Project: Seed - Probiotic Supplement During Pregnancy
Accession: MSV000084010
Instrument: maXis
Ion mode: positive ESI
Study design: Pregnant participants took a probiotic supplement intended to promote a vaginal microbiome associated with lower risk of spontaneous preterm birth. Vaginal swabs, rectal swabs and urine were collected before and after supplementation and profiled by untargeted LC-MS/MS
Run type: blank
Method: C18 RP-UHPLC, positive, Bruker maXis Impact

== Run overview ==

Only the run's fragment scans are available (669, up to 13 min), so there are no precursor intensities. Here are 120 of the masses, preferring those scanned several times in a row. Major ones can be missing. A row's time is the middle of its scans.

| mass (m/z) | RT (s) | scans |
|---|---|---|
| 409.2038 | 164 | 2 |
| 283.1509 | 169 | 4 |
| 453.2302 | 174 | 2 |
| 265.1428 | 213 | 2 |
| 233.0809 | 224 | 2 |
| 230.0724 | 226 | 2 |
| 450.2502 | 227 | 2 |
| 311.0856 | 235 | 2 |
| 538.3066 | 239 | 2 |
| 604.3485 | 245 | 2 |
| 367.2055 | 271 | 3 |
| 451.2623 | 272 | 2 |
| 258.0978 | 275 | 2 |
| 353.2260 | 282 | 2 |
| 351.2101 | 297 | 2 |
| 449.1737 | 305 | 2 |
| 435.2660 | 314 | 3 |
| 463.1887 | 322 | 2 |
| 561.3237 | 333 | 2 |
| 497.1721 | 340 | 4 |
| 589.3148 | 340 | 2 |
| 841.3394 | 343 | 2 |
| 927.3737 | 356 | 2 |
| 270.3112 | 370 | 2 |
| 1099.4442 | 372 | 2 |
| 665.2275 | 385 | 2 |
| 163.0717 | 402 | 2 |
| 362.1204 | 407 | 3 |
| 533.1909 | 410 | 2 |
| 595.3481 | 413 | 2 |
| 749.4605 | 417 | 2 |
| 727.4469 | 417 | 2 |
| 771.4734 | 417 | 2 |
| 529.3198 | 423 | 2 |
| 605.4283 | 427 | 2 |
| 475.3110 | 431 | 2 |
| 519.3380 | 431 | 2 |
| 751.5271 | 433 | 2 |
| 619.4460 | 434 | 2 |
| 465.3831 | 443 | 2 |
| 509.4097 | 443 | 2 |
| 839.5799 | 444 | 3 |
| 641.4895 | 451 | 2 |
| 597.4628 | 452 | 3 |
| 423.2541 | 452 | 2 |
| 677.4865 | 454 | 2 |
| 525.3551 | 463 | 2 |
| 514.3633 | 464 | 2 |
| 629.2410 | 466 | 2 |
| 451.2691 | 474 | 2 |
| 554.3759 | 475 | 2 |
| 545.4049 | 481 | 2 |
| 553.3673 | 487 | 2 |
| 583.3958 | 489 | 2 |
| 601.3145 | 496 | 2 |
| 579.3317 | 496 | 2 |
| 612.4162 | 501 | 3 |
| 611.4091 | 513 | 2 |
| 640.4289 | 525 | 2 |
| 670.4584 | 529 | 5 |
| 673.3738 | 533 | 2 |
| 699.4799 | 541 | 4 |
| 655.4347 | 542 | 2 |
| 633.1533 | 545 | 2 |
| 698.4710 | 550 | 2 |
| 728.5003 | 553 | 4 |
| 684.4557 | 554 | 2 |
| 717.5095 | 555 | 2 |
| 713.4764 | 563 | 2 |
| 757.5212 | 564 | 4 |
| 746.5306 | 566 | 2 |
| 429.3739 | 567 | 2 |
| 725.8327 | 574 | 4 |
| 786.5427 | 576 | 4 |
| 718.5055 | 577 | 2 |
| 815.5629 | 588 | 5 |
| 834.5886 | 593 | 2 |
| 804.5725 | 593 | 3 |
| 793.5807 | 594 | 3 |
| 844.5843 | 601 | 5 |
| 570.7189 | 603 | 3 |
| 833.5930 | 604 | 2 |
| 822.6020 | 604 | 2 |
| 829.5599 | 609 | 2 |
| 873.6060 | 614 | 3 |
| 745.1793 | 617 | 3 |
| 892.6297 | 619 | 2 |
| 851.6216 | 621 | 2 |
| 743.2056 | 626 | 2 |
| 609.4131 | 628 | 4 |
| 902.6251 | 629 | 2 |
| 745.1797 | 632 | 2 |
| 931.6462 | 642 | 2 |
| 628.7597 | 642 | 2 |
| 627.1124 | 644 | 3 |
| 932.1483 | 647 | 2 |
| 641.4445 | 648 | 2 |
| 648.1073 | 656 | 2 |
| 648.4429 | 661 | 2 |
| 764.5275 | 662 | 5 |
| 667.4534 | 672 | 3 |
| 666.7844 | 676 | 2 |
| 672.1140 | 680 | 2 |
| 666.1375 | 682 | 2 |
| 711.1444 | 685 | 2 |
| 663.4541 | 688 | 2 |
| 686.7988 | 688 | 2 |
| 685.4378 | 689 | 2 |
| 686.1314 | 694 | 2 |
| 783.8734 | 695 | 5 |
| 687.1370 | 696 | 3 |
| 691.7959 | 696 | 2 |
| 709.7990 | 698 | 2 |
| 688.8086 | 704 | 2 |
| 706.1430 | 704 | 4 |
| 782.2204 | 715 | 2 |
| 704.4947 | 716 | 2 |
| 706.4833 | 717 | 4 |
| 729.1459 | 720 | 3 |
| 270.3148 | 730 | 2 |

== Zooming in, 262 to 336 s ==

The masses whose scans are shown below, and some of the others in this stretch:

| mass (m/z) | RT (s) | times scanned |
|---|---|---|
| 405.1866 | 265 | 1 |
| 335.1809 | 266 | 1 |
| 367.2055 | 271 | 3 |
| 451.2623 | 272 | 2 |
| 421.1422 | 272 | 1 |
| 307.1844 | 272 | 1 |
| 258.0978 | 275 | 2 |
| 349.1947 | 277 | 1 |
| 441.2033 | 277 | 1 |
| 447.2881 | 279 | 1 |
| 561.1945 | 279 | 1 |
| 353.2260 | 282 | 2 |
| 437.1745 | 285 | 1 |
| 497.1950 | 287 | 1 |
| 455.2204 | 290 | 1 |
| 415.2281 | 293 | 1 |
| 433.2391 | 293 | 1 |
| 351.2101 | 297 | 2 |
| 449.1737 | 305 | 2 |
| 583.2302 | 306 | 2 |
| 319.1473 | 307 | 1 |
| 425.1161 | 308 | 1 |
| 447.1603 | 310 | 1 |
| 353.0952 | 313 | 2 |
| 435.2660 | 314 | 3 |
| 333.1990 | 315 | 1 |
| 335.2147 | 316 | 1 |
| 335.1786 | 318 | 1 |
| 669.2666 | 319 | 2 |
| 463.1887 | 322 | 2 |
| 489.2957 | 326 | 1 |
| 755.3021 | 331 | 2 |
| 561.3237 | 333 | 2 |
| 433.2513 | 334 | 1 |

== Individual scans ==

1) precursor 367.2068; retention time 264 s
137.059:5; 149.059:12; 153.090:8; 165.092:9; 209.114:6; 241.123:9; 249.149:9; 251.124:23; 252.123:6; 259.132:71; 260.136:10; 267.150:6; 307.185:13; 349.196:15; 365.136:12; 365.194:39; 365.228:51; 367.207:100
Losses from the precursor: H2O to 349.196, C2H4O2 to 307.185.

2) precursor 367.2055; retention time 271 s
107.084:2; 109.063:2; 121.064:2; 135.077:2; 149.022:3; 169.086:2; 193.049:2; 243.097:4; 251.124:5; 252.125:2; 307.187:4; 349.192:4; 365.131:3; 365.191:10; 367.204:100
Losses from the precursor: H2O to 349.192, C2H4O2 to 307.187.

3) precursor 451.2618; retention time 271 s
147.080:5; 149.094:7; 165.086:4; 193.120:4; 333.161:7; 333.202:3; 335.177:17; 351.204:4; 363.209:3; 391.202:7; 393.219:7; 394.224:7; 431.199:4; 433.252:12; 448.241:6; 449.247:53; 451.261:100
Losses from the precursor: H2O to 433.252. Ranked ion formulas (unconfirmed): C27H35N2O4+, score 0.39; C24H39N2O4S+, score 0.20.

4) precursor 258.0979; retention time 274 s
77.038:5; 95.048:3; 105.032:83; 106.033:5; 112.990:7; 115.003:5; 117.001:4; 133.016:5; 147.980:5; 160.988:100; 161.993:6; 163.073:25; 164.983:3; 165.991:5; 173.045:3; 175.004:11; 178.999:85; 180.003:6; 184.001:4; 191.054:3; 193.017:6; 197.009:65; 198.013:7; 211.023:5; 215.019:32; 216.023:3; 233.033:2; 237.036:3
Likely metal adduct ion. Estimated probability 0.55.

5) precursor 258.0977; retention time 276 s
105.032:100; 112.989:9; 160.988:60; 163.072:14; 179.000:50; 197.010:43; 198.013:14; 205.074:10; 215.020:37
Likely metal adduct ion. Estimated probability 0.55.

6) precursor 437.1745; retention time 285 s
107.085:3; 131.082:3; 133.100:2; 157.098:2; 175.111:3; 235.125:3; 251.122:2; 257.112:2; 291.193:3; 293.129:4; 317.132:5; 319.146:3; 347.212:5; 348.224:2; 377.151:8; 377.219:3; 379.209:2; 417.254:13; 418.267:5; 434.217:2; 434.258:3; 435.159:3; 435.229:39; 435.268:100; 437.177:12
Ion formula probably C20H30NaO9+. This scan alone may not settle the call. Much of the strong signal is not assigned to this ion.

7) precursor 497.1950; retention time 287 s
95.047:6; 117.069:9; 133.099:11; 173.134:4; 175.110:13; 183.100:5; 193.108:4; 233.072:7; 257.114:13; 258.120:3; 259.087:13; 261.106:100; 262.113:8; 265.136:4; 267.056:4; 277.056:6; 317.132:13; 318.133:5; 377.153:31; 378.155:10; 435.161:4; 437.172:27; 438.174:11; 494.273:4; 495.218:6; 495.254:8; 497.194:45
Likely metal adduct ion. Estimated probability 0.51.

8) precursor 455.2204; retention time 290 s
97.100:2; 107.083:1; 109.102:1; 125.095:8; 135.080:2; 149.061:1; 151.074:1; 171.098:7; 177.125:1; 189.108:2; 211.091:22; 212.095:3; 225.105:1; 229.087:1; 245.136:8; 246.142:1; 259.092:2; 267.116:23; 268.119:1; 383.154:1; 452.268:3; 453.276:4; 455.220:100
Ion formula probably C21H36NaO9+. Another ion of the same compound would help confirm this.

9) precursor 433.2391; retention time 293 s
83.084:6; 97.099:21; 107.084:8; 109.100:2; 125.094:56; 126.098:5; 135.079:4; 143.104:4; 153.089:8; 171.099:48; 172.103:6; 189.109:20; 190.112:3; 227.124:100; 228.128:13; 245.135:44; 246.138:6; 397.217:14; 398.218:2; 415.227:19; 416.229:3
Ion formula probably C21H37O9+. This scan alone may not settle the call. Much of the strong signal is not assigned to this ion.

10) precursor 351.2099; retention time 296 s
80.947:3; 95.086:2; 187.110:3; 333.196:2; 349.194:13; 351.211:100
Losses from the precursor: H2O to 333.196. Small ions: 95.086 C7H11+.

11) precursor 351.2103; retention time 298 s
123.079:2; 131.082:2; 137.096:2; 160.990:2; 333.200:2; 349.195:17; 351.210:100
Losses from the precursor: H2O to 333.200. Ranked ion formulas (unconfirmed): C22H27N2O2+, score 0.19.

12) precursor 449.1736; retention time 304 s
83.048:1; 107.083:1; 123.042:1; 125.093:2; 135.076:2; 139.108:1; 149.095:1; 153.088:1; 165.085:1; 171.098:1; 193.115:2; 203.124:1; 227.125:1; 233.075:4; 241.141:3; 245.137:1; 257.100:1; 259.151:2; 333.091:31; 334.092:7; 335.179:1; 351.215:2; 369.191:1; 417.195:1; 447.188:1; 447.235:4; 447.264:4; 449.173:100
Ranked ion formulas (unconfirmed): C21H31NaO7P+, score 0.15.

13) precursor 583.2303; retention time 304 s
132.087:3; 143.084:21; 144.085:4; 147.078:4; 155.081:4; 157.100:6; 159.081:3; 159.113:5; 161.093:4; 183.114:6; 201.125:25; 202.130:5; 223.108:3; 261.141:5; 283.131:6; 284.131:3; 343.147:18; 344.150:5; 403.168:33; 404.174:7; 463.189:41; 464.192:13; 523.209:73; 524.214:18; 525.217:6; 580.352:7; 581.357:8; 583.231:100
Ion formula probably C26H40NaO13+. This scan alone may not settle the call.

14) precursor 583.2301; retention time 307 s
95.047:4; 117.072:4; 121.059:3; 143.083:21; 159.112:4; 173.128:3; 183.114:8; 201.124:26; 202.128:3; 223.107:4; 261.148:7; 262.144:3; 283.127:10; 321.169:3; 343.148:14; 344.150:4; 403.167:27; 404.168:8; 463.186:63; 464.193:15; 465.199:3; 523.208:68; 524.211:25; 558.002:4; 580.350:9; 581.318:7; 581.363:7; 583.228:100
Losses from the precursor: C2H4O2 to 523.208, C6H12O6 to 403.167.

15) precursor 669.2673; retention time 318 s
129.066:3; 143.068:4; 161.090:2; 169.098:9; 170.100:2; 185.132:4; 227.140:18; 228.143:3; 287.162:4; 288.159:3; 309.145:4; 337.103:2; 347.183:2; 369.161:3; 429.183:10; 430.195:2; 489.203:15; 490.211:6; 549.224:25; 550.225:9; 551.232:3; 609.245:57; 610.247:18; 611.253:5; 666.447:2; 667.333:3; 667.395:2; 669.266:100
Losses from the precursor: C2H4O2 to 609.245, C6H12O6 to 489.203.

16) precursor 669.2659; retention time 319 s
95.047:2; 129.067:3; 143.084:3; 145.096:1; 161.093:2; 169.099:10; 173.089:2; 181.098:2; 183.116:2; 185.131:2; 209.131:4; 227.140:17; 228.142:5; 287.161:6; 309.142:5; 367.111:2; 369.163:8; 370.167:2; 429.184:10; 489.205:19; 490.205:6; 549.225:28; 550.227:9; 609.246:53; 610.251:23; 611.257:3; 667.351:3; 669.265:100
Losses from the precursor: C2H4O2 to 609.246, C6H12O6 to 489.205.

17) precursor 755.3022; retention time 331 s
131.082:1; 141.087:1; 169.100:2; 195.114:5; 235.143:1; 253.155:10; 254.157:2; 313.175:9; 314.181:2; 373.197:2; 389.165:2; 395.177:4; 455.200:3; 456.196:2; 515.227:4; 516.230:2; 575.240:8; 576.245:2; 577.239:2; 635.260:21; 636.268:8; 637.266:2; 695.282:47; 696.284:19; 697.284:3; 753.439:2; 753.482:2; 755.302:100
Losses from the precursor: C2H4O2 to 695.282, C6H12O6 to 575.240. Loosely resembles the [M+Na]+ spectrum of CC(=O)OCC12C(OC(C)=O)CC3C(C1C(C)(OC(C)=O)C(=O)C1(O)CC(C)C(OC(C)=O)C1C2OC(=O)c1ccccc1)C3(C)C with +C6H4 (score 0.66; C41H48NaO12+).

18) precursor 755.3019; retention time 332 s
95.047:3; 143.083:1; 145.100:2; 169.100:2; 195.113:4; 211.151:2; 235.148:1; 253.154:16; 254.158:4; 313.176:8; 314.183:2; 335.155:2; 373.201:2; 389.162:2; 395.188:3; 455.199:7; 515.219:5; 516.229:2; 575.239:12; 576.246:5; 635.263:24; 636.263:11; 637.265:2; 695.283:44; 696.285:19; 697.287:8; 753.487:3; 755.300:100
Losses from the precursor: C2H4O2 to 695.283, C6H12O6 to 575.239. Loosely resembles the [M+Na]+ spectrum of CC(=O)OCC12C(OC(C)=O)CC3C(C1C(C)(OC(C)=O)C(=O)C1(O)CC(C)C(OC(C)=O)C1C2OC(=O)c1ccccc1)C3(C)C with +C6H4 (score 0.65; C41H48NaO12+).

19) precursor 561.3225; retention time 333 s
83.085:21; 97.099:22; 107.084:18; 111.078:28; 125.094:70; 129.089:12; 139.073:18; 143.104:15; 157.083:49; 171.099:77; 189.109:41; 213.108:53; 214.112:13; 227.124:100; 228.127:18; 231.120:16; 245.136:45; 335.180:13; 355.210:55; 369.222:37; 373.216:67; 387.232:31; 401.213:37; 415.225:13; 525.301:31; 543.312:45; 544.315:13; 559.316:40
Ion formula probably C28H49O11+. Much of the strong signal is not assigned to this ion.

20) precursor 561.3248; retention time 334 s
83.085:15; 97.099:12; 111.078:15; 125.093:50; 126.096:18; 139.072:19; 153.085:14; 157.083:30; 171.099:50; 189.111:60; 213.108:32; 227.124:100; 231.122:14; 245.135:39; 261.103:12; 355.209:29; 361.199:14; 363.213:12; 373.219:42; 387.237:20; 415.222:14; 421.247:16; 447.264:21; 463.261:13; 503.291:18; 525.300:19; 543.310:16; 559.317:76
Ion formula probably C28H49O11+. This scan alone may not settle the call.

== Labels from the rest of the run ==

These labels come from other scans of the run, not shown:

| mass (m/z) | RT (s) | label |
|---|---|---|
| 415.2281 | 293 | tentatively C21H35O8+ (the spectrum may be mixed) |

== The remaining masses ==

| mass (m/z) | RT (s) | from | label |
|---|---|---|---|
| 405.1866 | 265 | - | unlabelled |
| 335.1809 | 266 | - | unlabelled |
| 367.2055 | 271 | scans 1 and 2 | unlabelled |
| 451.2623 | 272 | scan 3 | unlabelled |
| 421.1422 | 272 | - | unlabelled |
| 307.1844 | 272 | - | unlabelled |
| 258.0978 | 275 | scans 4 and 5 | probably a metal adduct ion |
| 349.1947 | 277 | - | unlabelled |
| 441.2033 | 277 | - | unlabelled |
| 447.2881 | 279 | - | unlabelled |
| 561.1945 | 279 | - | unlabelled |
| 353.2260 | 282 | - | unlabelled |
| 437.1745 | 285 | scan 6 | tentatively C20H30NaO9+ (the spectrum may be mixed) |
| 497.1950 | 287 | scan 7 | probably a metal adduct ion |
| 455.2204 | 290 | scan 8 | tentatively C21H36NaO9+ |
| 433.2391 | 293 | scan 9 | tentatively C21H37O9+ (the spectrum may be mixed) |
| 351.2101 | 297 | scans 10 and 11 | unlabelled |
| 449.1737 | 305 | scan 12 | unlabelled |
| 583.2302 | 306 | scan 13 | tentatively C26H40NaO13+ |
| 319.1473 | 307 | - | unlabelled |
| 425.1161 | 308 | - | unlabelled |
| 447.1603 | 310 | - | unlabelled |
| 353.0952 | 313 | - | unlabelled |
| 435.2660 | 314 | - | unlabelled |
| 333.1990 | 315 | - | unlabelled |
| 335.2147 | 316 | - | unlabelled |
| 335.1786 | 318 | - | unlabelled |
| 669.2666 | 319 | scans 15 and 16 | unlabelled |
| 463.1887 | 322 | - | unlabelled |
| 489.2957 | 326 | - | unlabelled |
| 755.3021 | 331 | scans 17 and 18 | unlabelled |
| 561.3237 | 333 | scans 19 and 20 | tentatively C28H49O11+ (the spectrum may be mixed) |
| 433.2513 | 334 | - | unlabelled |